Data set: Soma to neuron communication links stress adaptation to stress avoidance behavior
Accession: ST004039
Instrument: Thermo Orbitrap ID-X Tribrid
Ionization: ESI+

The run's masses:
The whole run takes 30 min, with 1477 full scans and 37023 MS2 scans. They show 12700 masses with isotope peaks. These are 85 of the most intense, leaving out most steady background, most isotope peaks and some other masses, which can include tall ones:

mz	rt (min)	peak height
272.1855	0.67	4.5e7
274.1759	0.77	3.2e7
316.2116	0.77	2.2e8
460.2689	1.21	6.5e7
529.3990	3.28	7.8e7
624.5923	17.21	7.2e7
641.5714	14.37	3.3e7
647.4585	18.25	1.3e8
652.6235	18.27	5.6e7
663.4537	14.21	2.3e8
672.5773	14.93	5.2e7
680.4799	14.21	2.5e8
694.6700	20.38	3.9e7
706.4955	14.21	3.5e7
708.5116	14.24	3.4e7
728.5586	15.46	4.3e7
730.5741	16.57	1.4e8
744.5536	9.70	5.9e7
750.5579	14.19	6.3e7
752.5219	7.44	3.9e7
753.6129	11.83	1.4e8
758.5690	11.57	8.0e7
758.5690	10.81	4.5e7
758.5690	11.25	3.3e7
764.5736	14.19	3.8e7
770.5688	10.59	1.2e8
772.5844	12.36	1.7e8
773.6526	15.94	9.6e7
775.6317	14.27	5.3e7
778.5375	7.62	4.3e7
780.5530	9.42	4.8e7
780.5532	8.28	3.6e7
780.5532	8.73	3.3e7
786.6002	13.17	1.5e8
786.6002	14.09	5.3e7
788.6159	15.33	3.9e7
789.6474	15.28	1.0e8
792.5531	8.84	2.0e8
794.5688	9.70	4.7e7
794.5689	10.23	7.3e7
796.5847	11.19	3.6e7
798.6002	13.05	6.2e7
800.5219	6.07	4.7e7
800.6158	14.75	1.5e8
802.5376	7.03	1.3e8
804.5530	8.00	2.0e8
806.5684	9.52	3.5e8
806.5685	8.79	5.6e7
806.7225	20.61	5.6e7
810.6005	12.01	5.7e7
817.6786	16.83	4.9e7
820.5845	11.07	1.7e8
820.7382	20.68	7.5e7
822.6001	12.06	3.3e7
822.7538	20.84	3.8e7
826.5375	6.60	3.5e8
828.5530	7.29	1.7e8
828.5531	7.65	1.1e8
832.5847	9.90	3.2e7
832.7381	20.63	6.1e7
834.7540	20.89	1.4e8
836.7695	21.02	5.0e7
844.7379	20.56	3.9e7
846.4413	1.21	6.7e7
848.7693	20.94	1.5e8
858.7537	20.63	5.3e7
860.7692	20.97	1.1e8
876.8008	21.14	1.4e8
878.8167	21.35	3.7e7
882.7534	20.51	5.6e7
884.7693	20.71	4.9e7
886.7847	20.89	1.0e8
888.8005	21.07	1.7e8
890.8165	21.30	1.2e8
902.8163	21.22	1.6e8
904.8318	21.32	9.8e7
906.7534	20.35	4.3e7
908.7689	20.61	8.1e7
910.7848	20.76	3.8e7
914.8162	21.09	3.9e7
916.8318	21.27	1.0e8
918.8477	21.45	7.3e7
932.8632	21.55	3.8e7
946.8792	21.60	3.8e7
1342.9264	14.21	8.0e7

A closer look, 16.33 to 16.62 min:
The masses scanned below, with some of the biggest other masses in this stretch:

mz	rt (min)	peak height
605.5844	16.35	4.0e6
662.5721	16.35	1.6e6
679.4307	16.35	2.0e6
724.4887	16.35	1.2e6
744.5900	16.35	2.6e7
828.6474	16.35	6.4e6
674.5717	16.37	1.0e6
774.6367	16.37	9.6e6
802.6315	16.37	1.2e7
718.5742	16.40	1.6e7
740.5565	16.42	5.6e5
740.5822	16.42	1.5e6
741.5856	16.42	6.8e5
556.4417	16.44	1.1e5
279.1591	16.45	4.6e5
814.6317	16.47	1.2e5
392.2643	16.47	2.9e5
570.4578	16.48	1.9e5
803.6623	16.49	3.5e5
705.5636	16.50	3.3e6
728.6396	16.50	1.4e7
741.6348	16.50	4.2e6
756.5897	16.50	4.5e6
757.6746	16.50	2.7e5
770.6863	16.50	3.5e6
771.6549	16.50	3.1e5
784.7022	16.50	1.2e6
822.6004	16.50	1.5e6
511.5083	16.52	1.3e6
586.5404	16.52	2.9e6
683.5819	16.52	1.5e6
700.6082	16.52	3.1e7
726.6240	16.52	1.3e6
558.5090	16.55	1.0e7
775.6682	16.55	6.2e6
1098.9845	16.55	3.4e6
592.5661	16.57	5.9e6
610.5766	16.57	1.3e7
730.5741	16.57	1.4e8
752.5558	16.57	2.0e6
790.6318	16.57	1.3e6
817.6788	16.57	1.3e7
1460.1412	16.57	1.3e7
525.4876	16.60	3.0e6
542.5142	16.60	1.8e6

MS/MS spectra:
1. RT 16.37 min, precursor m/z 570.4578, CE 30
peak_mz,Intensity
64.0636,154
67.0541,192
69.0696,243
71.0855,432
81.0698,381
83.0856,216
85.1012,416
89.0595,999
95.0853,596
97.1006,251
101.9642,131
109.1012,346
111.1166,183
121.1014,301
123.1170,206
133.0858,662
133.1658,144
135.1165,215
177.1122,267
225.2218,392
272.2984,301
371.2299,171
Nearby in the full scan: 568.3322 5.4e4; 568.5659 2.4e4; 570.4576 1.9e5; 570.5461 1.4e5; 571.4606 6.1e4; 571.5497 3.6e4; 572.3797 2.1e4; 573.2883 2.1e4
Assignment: Likely formula C29H60O9 ([M+NH4]+, ion C29H64NO9+). Likely class: Organooxygen compounds. A better scan would help confirm this.
Peak formulas, by exact mass:
- m/z 225.2218 C15H29O+
- m/z 177.1122 C8H17O4+
- m/z 135.1165 C10H15+
- m/z 133.0858 C6H13O3+
- m/z 123.1170 C9H15+
- m/z 121.1014 C9H13+
- m/z 111.1166 C8H15+
- m/z 109.1012 C8H13+
- m/z 97.1006 C7H13+
- m/z 95.0853 C7H11+
- m/z 89.0595 C4H9O2+
- m/z 85.1012 C6H13+
- m/z 83.0856 C6H11+
- m/z 81.0698 C6H9+
- m/z 71.0855 C5H11+
- m/z 69.0696 C5H9+
- m/z 67.0541 C5H7+
Possible structures for C29H60O9 [M+NH4]+ (probability):
- CCCCCCCCCCCCCOCCOCCOCCOCCOCCOCCOCCOCCO: 0.19
- CCCCCCCCCCCC(C)OCCOCCOCCOCCOCCOCCOCCOCCO: 0.08
- CCCCCCCCCCOCCOCCOCCOCCOCCOCCOCCOCCOC(C)C: 0.04
- CC(C)CCCCCCCCCCOCCOCCOCCOCCOCCOCCOCCOCCO: 0.03
- not listed: 0.66

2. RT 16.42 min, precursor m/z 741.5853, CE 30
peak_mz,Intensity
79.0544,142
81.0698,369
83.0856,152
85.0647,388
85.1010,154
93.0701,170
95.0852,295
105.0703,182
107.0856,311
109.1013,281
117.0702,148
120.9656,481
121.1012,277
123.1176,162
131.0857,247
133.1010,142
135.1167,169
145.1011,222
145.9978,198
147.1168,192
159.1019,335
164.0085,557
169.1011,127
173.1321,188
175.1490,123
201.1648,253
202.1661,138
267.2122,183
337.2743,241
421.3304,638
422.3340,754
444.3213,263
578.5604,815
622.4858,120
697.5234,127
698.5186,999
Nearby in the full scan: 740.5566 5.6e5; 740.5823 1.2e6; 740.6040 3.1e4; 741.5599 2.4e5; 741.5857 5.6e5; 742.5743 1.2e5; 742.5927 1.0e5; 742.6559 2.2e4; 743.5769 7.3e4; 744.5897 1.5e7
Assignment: Fragments with one fitting formula: 173.1321 C13H17+, 169.1011 C13H13+, 147.1168 C11H15+, 145.1011 C11H13+, 135.1167 C10H15+, 133.1010 C10H13+, 131.0857 C10H11+, 121.1012 C9H13+, 109.1013 C8H13+, 107.0856 C8H11+, 95.0852 C7H11+, 93.0701 C7H9+, 85.1010 C6H13+, 85.0647 C5H9O+, 83.0856 C6H11+, 81.0698 C6H9+, 79.0544 C6H7+.

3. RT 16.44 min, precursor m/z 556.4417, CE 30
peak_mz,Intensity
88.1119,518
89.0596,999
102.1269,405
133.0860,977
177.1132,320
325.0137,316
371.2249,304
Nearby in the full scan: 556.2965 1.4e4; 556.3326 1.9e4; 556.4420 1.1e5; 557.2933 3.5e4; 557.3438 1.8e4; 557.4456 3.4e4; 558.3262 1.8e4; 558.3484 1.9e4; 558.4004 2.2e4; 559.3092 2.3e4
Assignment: Composition C28H62NO9+; not identified further. Likely class: Organooxygen compounds.
Peak formulas, by exact mass:
- m/z 133.0860 C6H13O3+
- m/z 89.0596 C4H9O2+

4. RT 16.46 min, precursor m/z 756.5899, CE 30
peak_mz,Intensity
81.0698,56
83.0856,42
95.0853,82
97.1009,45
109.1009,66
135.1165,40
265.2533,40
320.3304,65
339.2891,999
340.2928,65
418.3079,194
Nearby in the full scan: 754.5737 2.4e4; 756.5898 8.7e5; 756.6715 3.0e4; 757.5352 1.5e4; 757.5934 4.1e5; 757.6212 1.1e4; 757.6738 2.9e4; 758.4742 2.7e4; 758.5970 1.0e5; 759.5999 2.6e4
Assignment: [M+H]+ of PE O-38:3, C43H82NO7P.
Peak formulas, by exact mass:
- m/z 418.3079 C22H45NO4P+
- m/z 339.2891 C21H39O3+
- m/z 320.3304 C22H42N+
- m/z 135.1165 C10H15+
- m/z 109.1009 C8H13+
- m/z 97.1009 C7H13+
- m/z 95.0853 C7H11+
- m/z 83.0856 C6H11+
- m/z 81.0698 C6H9+

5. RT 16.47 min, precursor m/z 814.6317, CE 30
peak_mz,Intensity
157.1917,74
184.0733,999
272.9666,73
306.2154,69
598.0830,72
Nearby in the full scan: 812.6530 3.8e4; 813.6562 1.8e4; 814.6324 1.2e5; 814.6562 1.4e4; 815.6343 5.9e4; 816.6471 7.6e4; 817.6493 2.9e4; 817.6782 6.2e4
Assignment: phosphatidylcholine; PC 38:2; C46H88NO8P; [M+H]+. Only the total of carbons and double bonds is known.
Peak formulas, by exact mass:
- m/z 184.0733 C5H15NO4P+

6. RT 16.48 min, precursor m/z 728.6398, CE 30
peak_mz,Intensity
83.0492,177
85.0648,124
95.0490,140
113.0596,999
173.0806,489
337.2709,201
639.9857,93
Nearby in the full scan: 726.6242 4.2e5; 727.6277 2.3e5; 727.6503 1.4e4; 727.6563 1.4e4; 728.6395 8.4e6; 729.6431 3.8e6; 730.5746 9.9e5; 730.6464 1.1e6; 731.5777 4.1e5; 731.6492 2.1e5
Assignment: Likely formula C43H82O7 ([M+NH4]+, ion C43H86NO7+).
Peak formulas, by exact mass:
- m/z 173.0806 C8H13O4+
- m/z 113.0596 C6H9O2+
- m/z 95.0490 C6H7O+
- m/z 85.0648 C5H9O+
- m/z 83.0492 C5H7O+

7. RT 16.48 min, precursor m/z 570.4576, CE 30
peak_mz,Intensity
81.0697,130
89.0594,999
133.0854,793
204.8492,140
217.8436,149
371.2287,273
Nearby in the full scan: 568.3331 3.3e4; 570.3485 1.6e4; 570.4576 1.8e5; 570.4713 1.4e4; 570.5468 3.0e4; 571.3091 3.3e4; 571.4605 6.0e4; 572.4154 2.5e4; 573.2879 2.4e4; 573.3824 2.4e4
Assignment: Likely formula C29H60O9 ([M+NH4]+, ion C29H64NO9+). Likely class: Organooxygen compounds.
Peak formulas, by exact mass:
- m/z 133.0854 C6H13O3+
- m/z 89.0594 C4H9O2+
- m/z 81.0697 C6H9+
Possible structures for C29H60O9 [M+NH4]+ (probability):
- CCCCCCCCCCCC(C)OCCOCCOCCOCCOCCOCCOCCOCCO: 0.26
- CCCCCCCCCCCCCOCCOCCOCCOCCOCCOCCOCCOCCO: 0.14
- CCCCCCCCCCC(CC)OCCOCCOCCOCCOCCOCCOCCOCCO (in silico): 0.04
- CCCCCCC(CCCCCC)OCCOCCOCCOCCOCCOCCOCCOCCO (in silico): 0.03
- not listed: 0.53

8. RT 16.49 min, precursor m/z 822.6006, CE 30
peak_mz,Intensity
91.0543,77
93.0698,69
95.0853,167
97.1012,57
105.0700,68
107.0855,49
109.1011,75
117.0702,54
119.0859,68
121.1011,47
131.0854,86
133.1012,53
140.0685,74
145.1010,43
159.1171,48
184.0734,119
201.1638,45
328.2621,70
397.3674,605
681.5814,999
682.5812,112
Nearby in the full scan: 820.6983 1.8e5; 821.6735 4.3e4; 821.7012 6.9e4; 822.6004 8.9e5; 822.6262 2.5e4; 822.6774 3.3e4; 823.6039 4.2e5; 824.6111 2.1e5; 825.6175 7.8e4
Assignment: Composition C47H85NO8P+; not identified further.
Peak formulas, by exact mass:
- m/z 681.5814 C45H77O4+ (loss of C2H8NO4P)
- m/z 397.3674 C25H49O3+
- m/z 328.2621 C22H34NO+
- m/z 201.1638 C15H21+
- m/z 184.0734 C5H15NO4P+
- m/z 159.1171 C12H15+
- m/z 145.1010 C11H13+
- m/z 133.1012 C10H13+
- m/z 131.0854 C10H11+
- m/z 121.1011 C9H13+
- m/z 119.0859 C9H11+
- m/z 117.0702 C9H9+
- m/z 109.1011 C8H13+
- m/z 107.0855 C8H11+
- m/z 105.0700 C8H9+
- m/z 97.1012 C7H13+
- m/z 95.0853 C7H11+
- m/z 93.0698 C7H9+
- m/z 91.0543 C7H7+

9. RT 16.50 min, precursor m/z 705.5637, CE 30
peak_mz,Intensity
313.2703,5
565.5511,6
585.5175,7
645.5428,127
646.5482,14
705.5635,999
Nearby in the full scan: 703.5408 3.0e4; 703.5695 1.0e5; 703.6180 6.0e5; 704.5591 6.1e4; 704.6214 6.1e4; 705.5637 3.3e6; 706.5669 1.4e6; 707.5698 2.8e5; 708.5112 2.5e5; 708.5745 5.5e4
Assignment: Likely formula C41H78O7 ([M+Na]+, ion C41H78NaO7+). Another ion of the same compound would help confirm this.

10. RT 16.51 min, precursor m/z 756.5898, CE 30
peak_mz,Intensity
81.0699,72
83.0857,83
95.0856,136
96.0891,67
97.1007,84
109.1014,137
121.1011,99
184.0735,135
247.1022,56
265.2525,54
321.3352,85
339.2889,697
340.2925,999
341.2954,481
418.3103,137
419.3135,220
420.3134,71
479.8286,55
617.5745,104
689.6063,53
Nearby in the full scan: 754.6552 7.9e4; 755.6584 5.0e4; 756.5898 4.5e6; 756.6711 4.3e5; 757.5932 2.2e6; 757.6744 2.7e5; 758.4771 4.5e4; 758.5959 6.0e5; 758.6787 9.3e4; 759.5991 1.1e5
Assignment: Composition C43H83NO7P+; not identified further. Likely class: Glycerophospholipids.
Peak formulas, by exact mass:
- m/z 617.5745 C40H75NO3+•
- m/z 419.3135 C26H43O4+
- m/z 339.2889 C21H39O3+
- m/z 265.2525 C18H33O+
- m/z 184.0735 C5H15NO4P+
- m/z 121.1011 C9H13+
- m/z 109.1014 C8H13+
- m/z 97.1007 C7H13+
- m/z 95.0856 C7H11+
- m/z 83.0857 C6H11+
- m/z 81.0699 C6H9+

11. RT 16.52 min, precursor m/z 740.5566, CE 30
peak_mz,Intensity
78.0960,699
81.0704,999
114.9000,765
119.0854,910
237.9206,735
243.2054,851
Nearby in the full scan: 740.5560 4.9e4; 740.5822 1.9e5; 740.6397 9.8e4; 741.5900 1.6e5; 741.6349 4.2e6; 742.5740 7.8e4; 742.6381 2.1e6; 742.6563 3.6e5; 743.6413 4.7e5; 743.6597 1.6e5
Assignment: Ion formula probably C40H80NNaO7P+. A better scan would help confirm this. Much of the strong signal is not assigned to this ion. The spectrum may be mixed.

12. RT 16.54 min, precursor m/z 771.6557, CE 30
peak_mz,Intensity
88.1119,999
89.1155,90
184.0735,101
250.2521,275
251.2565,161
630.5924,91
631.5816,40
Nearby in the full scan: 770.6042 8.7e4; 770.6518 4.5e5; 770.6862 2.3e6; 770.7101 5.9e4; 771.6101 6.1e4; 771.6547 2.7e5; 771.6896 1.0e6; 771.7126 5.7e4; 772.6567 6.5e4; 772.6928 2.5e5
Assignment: Probably HexCer 39:1;O2, C45H87NO8, as [M+H]+. What was isolated is the M+1 isotope of that ion. The spectrum may be mixed.

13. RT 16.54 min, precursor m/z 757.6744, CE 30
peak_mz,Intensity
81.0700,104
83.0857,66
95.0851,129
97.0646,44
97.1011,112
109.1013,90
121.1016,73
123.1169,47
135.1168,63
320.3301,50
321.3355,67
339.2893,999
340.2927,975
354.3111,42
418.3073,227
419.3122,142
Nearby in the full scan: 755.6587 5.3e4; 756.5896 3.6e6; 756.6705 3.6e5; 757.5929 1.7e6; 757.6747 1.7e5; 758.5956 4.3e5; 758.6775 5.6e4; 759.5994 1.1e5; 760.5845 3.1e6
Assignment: Likely siloxane background ion. A better scan would help confirm this. The spectrum may be mixed.

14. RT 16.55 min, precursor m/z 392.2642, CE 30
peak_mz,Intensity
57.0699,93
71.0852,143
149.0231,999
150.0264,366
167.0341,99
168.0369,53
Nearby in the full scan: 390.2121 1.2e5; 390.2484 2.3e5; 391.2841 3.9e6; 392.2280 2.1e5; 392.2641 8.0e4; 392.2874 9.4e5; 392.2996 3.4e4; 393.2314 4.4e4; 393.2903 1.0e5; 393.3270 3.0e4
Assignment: Ion formula probably C19H38NO7+. Another ion of the same compound would help confirm this. The spectrum may be mixed.
Peak formulas, by exact mass:
- m/z 167.0341 C8H7O4+
- m/z 149.0231 C8H5O3+
- m/z 71.0852 C5H11+
- m/z 57.0699 C4H9+

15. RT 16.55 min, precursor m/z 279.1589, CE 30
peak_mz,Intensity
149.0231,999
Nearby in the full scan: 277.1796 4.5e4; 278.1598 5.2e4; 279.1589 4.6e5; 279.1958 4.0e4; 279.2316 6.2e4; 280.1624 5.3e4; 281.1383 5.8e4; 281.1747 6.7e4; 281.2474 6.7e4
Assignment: Tentatively MEHP, CCCCC(CC)COC(=O)c1ccccc1C(=O)O (C16H22O4, [M+H]+). Likely class: Benzene and substituted derivatives.
Peak formulas, by exact mass:
- m/z 149.0231 C8H5O3+ (loss of C8H18O)
Possible structures for C16H22O4 [M+H]+ (probability):
- MEHP, CCCCC(CC)COC(=O)c1ccccc1C(=O)O: 0.65
- Octyl hydrogen phthalate, CCCCCCCCOC(=O)c1ccccc1C(=O)O: 0.04
- not listed: 0.31

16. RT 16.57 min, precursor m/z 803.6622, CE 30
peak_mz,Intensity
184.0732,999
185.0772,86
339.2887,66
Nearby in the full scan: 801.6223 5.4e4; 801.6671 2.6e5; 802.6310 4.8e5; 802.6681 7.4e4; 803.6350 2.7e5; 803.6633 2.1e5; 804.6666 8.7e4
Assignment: Ion formula probably C45H92N2O7P+. The spectrum may be mixed.
Peak formulas, by exact mass:
- m/z 339.2887 C21H39O3+
- m/z 184.0732 C5H15NO4P+

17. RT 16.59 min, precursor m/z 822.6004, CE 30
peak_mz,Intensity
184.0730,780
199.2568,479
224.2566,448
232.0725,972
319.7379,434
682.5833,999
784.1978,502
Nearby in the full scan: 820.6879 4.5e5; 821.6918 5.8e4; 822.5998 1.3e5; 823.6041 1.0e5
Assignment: Ion formula probably C47H85NO8P+.

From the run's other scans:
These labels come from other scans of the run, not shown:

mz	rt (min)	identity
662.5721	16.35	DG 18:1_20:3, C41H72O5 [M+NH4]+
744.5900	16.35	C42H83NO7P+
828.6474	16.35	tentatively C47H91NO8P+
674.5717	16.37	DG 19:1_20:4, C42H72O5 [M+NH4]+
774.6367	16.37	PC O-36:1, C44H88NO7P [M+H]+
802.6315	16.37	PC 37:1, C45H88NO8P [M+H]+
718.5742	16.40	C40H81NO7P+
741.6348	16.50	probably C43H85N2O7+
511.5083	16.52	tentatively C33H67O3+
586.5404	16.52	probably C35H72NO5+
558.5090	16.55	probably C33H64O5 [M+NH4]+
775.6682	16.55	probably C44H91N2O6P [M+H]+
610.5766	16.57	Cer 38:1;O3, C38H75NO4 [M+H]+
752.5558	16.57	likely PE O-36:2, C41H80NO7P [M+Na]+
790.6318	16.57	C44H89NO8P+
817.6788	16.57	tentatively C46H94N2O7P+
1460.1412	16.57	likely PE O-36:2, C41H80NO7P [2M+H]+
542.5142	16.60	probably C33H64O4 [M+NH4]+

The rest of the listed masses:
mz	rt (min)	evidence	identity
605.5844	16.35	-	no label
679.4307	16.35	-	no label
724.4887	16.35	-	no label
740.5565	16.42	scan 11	tentatively C40H80NNaO7P+ (the spectrum may be mixed)
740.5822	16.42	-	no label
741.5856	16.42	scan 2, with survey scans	probably an isotope peak of 740.5822
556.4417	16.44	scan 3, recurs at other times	C28H62NO9+ (perhaps background, or a peak's tail)
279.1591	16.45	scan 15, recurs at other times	tentatively MEHP, C16H22O4 [M+H]+, usually a lab contaminant (perhaps background, or a peak's tail)
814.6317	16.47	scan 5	PC 38:2, C46H88NO8P [M+H]+
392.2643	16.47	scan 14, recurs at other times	tentatively C19H38NO7+ (the spectrum may be mixed) (perhaps background, or a peak's tail)
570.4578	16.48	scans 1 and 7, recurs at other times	probably C29H60O9 [M+NH4]+ (perhaps background, or a peak's tail)
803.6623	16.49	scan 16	tentatively C45H92N2O7P+ (the spectrum may be mixed)
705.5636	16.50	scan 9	probably C41H78O7 [M+Na]+
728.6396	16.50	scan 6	probably C43H82O7 [M+NH4]+
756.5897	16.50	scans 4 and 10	PE O-38:3, C43H82NO7P [M+H]+
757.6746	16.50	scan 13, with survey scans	probably an isotope peak of 756.6708
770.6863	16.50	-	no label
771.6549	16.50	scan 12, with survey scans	probably an isotope peak of 770.6520
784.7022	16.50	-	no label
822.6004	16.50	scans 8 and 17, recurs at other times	C47H85NO8P+ (perhaps background, or a peak's tail)
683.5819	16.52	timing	probably [M+H]+ of the molecule that gives 705.5636 (C41H78O7)
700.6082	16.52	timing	probably [M+NH4]+ of the molecule that gives 705.5636 (C41H78O7)
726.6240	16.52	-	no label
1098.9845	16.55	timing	probably [2M+NH4]+ of the molecule that gives 558.5090 (C33H64O5)
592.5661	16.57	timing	probably [M+H-H2O]+ of the molecule that gives 610.5766 (Cer 38:1;O3)
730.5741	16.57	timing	probably [M+H]+ of the molecule that gives 752.5558 (likely PE O-36:2)
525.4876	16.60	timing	probably [M+H]+ of the molecule that gives 542.5142 (C33H64O4)

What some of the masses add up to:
- At 16.50 min, 3 masses probably come from one molecule, C41H78O7: 705.5636 [M+Na]+, 683.5819 [M+H]+ and 700.6082 [M+NH4]+.
- At 16.55 min, 2 masses probably come from one molecule, C33H64O5: 558.5090 [M+NH4]+ and 1098.9845 [2M+NH4]+.
- At 16.57 min, 2 masses probably come from one molecule, Cer 38:1;O3 (C38H75NO4): 610.5766 [M+H]+ and 592.5661 [M+H-H2O]+.
- At 16.57 min, 2 masses probably come from one molecule, likely PE O-36:2 (C41H80NO7P): 752.5558 [M+Na]+ and 730.5741 [M+H]+.
- At 16.60 min, 2 masses probably come from one molecule, C33H64O4: 542.5142 [M+NH4]+ and 525.4876 [M+H]+.